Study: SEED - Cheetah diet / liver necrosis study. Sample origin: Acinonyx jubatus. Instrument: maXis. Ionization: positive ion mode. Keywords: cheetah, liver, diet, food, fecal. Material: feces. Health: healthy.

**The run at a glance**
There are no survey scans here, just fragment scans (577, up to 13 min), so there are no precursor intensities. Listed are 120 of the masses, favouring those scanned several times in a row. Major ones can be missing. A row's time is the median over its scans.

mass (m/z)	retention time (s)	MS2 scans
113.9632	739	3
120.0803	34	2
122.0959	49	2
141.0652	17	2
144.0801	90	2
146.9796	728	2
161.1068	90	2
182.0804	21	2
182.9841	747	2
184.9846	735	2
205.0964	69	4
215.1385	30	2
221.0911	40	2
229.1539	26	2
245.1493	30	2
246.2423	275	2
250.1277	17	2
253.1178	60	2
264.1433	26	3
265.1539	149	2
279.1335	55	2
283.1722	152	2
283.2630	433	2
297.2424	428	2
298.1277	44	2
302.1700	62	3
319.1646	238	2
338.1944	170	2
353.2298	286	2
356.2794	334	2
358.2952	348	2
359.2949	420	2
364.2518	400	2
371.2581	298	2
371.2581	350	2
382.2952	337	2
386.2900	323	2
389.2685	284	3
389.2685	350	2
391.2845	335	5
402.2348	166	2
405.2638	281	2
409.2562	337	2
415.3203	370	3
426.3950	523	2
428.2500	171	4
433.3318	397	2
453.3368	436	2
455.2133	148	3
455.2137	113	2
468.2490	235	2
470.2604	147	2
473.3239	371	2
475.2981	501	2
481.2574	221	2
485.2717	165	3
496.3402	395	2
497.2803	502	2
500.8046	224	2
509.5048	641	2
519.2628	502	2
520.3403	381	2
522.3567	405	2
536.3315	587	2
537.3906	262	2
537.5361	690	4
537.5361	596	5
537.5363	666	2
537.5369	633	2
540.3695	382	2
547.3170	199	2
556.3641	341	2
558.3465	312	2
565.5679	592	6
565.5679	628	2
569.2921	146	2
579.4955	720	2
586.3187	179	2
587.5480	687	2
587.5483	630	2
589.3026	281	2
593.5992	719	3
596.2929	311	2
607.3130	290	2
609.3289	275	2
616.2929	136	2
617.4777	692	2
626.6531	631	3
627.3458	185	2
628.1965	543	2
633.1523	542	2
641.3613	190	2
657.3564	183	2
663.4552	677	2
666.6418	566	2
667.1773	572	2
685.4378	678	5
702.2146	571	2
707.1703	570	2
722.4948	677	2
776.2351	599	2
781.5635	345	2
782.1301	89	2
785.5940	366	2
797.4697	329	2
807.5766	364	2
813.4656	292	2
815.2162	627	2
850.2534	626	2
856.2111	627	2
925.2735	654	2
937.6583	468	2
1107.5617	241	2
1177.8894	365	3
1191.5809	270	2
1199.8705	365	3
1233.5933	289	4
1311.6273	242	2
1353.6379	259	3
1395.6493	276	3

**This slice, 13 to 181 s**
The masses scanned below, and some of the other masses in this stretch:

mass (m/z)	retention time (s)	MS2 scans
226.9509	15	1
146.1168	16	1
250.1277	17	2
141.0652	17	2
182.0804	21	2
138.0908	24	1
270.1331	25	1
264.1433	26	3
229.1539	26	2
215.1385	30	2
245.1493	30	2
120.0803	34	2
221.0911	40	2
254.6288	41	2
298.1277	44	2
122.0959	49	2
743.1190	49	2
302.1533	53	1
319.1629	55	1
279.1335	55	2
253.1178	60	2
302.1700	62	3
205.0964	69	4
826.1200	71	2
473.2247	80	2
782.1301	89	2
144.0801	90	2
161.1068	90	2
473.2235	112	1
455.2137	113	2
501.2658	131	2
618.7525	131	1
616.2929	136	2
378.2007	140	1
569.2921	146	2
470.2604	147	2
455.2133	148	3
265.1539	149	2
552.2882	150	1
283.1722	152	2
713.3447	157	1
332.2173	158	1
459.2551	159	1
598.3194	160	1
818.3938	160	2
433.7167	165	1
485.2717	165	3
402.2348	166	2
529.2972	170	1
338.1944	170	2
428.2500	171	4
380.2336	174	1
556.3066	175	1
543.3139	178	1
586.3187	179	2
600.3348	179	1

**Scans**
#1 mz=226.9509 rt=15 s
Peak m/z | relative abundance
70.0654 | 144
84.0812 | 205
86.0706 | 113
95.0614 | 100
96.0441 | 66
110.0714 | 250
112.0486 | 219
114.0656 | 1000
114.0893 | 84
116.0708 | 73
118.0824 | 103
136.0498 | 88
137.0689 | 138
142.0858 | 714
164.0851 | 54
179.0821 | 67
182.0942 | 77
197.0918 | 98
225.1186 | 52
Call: Unknown.

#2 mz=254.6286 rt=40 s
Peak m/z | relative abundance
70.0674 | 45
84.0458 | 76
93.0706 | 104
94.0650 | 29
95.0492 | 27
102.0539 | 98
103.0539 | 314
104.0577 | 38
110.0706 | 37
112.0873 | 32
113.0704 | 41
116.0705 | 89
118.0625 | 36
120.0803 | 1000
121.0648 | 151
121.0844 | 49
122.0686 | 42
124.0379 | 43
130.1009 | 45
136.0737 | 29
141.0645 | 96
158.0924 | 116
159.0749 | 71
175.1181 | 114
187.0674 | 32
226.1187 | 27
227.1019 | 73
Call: Unassigned.

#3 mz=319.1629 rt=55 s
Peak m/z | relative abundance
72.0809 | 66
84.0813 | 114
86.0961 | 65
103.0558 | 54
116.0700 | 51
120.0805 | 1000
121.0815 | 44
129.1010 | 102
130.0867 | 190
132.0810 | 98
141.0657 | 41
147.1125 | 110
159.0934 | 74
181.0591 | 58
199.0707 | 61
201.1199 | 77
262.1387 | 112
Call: Tentative composition C15H24N2NaO4+. This ion alone may not settle the call. (p = 0.56).
Annotated peaks:
- 72.0809 C4H10N+
- 84.0813 C5H10N+
- 86.0961 C5H12N+
- 116.0700 C5H10NO2+
- 120.0805 C8H10N+
- 129.1010 C6H13N2O+
- 130.0867 C6H12NO2+
- 132.0810 C9H10N+
- 147.1125 C6H15N2O2+
- 201.1199 C7H18N2NaO3+
- 262.1387 C13H21NNaO3+ loss of C2H3NO

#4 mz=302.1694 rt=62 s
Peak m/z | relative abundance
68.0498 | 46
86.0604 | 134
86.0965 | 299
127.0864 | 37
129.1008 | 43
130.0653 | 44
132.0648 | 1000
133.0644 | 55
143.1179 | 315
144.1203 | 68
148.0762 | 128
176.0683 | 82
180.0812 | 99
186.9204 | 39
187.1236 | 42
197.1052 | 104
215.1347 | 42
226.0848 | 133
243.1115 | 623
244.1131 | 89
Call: Ion C13H24N3O5+, likely [M+H]+ of C13H23N3O5; structure open. (p = 0.90). Likely class: Carboxylic acids and derivatives. This scan alone may not settle the call.
Annotated peaks:
- 68.0498 C4H6N+
- 86.0604 C4H8NO+
- 86.0965 C5H12N+
- 129.1008 C6H13N2O+
- 130.0653 C9H8N+
- 132.0648 C5H10NO3+
- 133.0644 C9H9O+
- 143.1179 C7H15N2O+
- 148.0762 C9H10NO+
- 187.1236 C12H15N2+
Chance of each structure for C13H23N3O5 [M+H]+:
- CC(C)CC(NC(=O)CN)C(=O)N1CC(O)CC1C(=O)O (0.22)
- CCC(C)C(NC(=O)CN)C(=O)N1CC(O)CC1C(=O)O (in silico) (0.05)
- none of these (0.73)

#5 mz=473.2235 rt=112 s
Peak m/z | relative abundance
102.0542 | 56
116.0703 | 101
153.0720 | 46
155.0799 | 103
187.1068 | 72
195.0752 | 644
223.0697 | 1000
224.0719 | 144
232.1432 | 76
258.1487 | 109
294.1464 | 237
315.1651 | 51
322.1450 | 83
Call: Low-mass fragments fit 116.0703 C5H10NO2+, 102.0542 C4H8NO2+.

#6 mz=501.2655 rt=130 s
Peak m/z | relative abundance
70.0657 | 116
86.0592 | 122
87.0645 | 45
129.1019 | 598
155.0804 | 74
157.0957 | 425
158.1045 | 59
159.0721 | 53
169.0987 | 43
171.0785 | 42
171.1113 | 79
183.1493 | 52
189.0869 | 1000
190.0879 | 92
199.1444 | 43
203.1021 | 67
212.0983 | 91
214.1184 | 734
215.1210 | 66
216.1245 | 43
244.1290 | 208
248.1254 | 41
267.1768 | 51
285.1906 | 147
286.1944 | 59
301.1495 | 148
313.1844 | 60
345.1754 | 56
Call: Ion C21H37N6O8+, likely [M+H]+ of C21H36N6O8; structure open. (p = 0.89). Likely class: Carboxylic acids and derivatives.
Annotated peaks:
- 70.0657 C4H8N+
- 86.0592 C4H8NO+
- 129.1019 C6H13N2O+
- 155.0804 C7H11N2O2+
- 183.1493 C10H19N2O+
- 199.1444 C10H19N2O2+
- 214.1184 C9H16N3O3+
- 244.1290 C10H18N3O4+
- 267.1768 C8H23N6O4+
- 285.1906 C13H25N4O3+
- 301.1495 C12H21N4O5+
- 345.1754 C14H25N4O6+
Chance of each structure for C21H36N6O8 [M+H]+:
- CC(C)C(NC(=O)CN)C(=O)NCC(=O)NC(C(=O)N1CC(O)CC1C(=O)NCC(=O)O)C(C)C (in silico) (0.14)
- none of these (0.86)

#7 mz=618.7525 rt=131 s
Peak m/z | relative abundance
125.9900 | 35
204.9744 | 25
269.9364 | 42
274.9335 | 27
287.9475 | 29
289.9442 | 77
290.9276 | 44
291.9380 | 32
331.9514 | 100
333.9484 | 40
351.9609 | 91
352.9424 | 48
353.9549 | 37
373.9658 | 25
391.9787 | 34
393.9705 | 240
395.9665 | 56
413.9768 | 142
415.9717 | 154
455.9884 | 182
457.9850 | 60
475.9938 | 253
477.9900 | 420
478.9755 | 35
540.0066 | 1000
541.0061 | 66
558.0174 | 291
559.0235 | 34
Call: Likely inorganic or metal-containing ion. (p = 0.80)

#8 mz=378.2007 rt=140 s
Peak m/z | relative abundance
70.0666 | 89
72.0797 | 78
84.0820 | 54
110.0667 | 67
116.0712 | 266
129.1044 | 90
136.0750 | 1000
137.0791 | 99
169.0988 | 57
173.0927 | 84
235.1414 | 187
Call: [M+H]+ of C19H27N3O5; probably Tyr-Val-Pro, CC(C)C(NC(=O)C(N)Cc1ccc(O)cc1)C(=O)N1CCCC1C(=O)O or a near isomer. (p = 0.76). Likely class: Carboxylic acids and derivatives.
Annotated peaks:
- 72.0797 C4H10N+
- 116.0712 C5H10NO2+
- 136.0750 C8H10NO+
- 173.0927 C7H13N2O3+

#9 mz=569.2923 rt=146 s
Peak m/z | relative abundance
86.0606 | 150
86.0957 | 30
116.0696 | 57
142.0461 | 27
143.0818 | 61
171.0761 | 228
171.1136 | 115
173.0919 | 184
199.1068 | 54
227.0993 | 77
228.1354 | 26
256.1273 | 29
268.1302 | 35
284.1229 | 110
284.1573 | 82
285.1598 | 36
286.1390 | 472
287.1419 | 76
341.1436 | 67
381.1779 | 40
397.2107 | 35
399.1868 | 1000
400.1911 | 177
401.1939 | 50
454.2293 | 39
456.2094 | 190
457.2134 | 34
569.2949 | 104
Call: Tentative composition C25H41N6O9+. (p = 0.69).
Annotated peaks:
- 86.0606 C4H8NO+
- 116.0696 C5H10NO2+
- 143.0818 C6H11N2O2+
- 171.0761 C7H11N2O3+
- 171.1136 C8H15N2O2+
- 173.0919 C7H13N2O3+
- 199.1068 C9H15N2O3+
- 284.1229 C12H18N3O5+
- 286.1390 C12H20N3O5+
- 399.1868 C17H27N4O7+
- 569.2949 C25H41N6O9+ precursor

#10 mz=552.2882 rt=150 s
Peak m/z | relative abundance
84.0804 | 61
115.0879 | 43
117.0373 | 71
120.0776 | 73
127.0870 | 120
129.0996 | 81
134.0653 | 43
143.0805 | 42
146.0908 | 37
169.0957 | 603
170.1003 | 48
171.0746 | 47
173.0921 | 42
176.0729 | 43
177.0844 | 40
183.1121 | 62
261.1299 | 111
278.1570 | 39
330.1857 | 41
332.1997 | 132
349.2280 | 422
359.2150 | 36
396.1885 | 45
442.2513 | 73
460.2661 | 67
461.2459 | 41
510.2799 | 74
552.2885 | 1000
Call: Losses from the precursor: C2H2O to 510.2799. Low-mass fragments fit 146.0908 C5H12N3O2+, 84.0804 C5H10N+.

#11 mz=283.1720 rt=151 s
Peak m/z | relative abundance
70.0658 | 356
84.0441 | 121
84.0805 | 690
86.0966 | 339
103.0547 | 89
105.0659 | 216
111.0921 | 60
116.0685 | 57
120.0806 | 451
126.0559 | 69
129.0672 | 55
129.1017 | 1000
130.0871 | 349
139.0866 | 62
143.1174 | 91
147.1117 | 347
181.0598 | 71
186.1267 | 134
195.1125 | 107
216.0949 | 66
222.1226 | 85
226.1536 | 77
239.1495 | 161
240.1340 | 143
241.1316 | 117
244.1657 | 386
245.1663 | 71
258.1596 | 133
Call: Low-mass fragments fit 147.1117 C6H15N2O2+, 111.0921 C6H11N2+, 103.0547 C8H7+, 86.0966 C5H12N+, 84.0805 C5H10N+, 84.0441 C4H6NO+, 70.0658 C4H8N+.

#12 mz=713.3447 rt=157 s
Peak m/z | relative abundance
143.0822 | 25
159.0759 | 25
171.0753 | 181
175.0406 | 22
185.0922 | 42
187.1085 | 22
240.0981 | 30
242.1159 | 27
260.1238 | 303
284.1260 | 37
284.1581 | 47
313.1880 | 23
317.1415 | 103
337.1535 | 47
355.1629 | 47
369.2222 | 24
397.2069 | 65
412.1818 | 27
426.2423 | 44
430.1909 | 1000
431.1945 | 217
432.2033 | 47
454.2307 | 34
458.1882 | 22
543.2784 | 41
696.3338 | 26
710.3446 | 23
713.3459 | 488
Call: Tentative composition C30H49N8O12+. (p = 0.77). Likely class: Polypeptides.
Annotated peaks:
- 171.0753 C7H11N2O3+
- 185.0922 C8H13N2O3+
- 713.3459 C30H49N8O12+ precursor

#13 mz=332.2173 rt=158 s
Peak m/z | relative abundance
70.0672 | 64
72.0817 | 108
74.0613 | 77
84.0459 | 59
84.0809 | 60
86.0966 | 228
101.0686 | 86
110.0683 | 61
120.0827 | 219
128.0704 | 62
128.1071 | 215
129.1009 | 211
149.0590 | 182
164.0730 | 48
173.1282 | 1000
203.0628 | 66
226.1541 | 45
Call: Ion C15H30N3O5+, likely [M+H]+ of C15H29N3O5; structure open. This scan alone may not settle the call. (p = 0.91).
Annotated peaks:
- 72.0817 C4H10N+
- 84.0809 C5H10N+
- 86.0966 C5H12N+
- 128.0704 C6H10NO2+
- 128.1071 C7H14NO+
- 129.1009 C6H13N2O+
- 149.0590 C9H9O2+
- 173.1282 C8H17N2O2+
- 226.1541 C11H20N3O2+
Chance of each structure for C15H29N3O5 [M+H]+:
- Thr-Val-Ile, CCC(C)C(NC(=O)C(NC(=O)C(N)C(C)O)C(C)C)C(=O)O (0.17)
- Thr-Val-Leu, CC(C)CC(NC(=O)C(NC(=O)C(N)C(C)O)C(C)C)C(=O)O (0.16)
- none of these (0.67)

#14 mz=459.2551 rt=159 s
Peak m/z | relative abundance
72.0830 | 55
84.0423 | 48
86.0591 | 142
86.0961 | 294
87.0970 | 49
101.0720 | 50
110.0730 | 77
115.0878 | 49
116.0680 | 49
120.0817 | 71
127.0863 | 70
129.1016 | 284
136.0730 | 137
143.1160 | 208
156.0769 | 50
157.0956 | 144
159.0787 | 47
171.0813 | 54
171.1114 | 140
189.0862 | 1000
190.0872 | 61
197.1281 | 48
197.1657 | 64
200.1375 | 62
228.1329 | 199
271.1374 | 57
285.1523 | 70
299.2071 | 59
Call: Low-mass fragments fit 86.0961 C5H12N+, 86.0591 C4H8NO+.

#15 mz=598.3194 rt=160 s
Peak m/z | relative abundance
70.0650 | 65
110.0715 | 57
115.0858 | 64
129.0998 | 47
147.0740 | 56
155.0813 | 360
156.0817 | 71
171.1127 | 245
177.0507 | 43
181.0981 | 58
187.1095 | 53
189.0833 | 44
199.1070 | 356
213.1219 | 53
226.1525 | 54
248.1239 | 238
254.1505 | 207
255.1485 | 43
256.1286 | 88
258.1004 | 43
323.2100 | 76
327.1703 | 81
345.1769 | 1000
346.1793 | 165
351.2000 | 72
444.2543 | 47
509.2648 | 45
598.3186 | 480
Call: Low-mass fragments fit 115.0858 C5H11N2O+, 70.0650 C4H8N+.

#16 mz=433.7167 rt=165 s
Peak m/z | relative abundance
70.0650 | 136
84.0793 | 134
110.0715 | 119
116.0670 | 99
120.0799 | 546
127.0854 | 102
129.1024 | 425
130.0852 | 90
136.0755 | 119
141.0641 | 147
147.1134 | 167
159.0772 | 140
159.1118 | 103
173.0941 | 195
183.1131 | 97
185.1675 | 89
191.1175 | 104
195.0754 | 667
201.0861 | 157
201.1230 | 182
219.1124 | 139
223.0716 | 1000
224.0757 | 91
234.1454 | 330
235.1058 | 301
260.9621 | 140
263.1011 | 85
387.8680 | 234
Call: Low-mass fragments fit 84.0793 C5H10N+, 70.0650 C4H8N+.

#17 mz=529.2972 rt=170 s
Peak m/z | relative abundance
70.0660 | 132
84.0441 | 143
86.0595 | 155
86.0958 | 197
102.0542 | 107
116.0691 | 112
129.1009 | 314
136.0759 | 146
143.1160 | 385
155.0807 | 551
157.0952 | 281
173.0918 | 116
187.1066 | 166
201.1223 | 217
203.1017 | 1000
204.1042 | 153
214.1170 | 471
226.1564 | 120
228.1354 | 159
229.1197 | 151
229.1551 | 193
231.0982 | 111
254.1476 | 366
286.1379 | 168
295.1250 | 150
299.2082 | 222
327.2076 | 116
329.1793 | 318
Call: Low-mass fragments fit 116.0691 C5H10NO2+, 102.0542 C4H8NO2+, 86.0958 C5H12N+, 86.0595 C4H8NO+, 84.0441 C4H6NO+, 70.0660 C4H8N+.

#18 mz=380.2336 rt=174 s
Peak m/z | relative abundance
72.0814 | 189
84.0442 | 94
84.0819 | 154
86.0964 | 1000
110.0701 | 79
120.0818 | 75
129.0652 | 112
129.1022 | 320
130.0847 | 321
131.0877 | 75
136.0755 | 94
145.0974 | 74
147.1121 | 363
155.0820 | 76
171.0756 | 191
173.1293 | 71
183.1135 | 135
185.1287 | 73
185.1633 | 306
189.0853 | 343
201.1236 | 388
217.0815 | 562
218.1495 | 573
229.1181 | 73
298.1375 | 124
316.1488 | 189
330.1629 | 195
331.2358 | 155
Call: Low-mass fragments fit 86.0964 C5H12N+, 84.0819 C5H10N+, 84.0442 C4H6NO+, 72.0814 C4H10N+.

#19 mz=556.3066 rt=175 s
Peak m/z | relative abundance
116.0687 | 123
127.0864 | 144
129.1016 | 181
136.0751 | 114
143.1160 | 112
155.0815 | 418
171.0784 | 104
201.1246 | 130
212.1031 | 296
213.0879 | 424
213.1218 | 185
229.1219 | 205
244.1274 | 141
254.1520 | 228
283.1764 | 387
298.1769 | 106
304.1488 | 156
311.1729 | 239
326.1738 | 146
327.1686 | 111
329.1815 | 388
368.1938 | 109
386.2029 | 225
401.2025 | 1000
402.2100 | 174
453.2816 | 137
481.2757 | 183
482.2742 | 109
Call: Losses from the precursor: C2H5NO2 to 481.2757.

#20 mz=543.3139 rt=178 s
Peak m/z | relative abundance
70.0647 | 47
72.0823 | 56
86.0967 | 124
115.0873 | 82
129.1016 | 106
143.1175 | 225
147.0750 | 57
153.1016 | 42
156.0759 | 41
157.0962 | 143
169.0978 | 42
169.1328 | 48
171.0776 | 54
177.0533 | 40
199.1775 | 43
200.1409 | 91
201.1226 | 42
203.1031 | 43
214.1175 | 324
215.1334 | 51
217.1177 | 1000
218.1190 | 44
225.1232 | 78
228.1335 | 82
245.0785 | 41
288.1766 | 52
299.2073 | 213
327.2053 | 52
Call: Ion C24H43N6O8+, likely [M+H]+ of C24H42N6O8; structure open. (p = 0.70).
Annotated peaks:
- 70.0647 C4H8N+
- 86.0967 C5H12N+
- 115.0873 C5H11N2O+
- 129.1016 C6H13N2O+
- 143.1175 C7H15N2O+
- 153.1016 C8H13N2O+
- 156.0759 C6H10N3O2+
- 157.0962 C7H13N2O2+
- 169.0978 C8H13N2O2+
- 169.1328 C9H17N2O+
- 177.0533 C10H9O3+
- 201.1226 C9H17N2O3+
- 214.1175 C9H16N3O3+
- 225.1232 C11H17N2O3+
- 228.1335 C10H18N3O3+
- 299.2073 C14H27N4O3+

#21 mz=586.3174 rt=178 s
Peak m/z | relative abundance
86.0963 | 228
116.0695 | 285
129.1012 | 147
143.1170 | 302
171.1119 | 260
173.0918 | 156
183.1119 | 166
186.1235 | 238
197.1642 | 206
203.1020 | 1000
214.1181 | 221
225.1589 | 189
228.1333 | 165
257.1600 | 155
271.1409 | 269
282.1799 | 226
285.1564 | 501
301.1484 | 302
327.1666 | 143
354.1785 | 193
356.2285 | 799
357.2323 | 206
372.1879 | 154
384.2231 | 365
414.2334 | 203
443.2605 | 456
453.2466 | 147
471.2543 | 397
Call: Ion C25H44N7O9+, likely [M+H]+ of C25H43N7O9; structure open. (p = 0.76).
Annotated peaks:
- 86.0963 C5H12N+
- 116.0695 C5H10NO2+
- 129.1012 C6H13N2O+
- 143.1170 C7H15N2O+
- 171.1119 C8H15N2O2+
- 173.0918 C7H13N2O3+
- 183.1119 C9H15N2O2+
- 186.1235 C8H16N3O2+
- 197.1642 C11H21N2O+
- 214.1181 C9H16N3O3+
- 225.1589 C12H21N2O2+
- 228.1333 C10H18N3O3+
- 257.1600 C11H21N4O3+
- 282.1799 C14H24N3O3+
- 354.1785 C15H24N5O5+
- 372.1879 C15H26N5O6+
- 414.2334 C18H32N5O6+

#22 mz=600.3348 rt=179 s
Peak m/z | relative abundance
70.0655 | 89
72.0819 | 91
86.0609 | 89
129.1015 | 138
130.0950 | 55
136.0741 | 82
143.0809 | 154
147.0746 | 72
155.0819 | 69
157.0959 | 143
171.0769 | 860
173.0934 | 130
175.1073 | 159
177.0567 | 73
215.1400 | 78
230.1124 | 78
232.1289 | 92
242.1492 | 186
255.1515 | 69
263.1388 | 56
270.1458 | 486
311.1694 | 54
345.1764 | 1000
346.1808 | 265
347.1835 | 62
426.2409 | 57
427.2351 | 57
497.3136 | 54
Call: Ion C26H46N7O9+, likely [M+H]+ of C26H45N7O9; structure open. (p = 0.77).
Annotated peaks:
- 70.0655 C4H8N+
- 72.0819 C4H10N+
- 86.0609 C4H8NO+
- 129.1015 C6H13N2O+
- 143.0809 C6H11N2O2+
- 155.0819 C7H11N2O2+
- 157.0959 C7H13N2O2+
- 171.0769 C7H11N2O3+
- 175.1073 C7H15N2O3+
- 215.1400 C10H19N2O3+
- 242.1492 C11H20N3O3+
- 263.1388 C14H19N2O3+
- 345.1764 C14H25N4O6+

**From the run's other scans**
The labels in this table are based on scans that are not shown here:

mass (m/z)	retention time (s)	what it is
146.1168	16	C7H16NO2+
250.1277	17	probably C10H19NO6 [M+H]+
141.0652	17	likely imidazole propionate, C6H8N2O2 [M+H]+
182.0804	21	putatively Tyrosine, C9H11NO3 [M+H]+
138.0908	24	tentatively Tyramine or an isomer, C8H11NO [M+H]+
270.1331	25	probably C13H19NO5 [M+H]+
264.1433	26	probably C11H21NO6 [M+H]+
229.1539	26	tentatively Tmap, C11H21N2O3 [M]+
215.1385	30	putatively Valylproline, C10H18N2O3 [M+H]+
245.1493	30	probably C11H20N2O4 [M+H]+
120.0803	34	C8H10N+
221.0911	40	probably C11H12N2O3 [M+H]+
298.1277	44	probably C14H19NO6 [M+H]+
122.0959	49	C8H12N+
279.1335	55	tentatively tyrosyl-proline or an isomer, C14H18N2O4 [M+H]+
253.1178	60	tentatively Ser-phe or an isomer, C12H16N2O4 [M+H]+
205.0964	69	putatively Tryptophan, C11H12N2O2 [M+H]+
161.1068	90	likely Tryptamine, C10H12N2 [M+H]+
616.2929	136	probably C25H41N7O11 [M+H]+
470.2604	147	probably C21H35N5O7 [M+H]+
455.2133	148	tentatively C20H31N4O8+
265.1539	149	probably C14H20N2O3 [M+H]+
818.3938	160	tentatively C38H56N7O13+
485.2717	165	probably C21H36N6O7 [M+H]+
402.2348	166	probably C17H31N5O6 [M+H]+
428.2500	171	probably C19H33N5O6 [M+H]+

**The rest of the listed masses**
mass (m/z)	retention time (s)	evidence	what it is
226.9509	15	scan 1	unknown
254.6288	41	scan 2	unknown
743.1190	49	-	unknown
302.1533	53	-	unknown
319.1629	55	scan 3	tentatively C15H24N2NaO4+
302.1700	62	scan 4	probably C13H23N3O5 [M+H]+
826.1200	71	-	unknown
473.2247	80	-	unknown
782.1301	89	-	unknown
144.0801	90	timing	probably [M+H-NH3]+ of the molecule that gives 161.1068 (likely Tryptamine)
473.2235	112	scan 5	unknown
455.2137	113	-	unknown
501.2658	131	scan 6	probably C21H36N6O8 [M+H]+
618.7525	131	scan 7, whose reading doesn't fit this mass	unknown
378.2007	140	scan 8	likely Tyr-Val-Pro or an isomer, C19H27N3O5 [M+H]+
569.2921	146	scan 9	tentatively C25H41N6O9+
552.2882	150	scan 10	unknown
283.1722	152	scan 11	unknown
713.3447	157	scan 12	tentatively C30H49N8O12+
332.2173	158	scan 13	probably C15H29N3O5 [M+H]+
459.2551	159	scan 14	unknown
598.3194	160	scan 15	unknown
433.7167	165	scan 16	unknown
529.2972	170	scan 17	unknown
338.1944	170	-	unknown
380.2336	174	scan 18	unknown
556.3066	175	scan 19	unknown
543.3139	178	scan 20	probably C24H42N6O8 [M+H]+
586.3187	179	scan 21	probably C25H43N7O9 [M+H]+
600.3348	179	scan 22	probably C26H45N7O9 [M+H]+

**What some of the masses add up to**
- At 90 s, 2 masses probably come from one molecule, likely Tryptamine (C10H12N2): 161.1068 [M+H]+ and 144.0801 [M+H-NH3]+.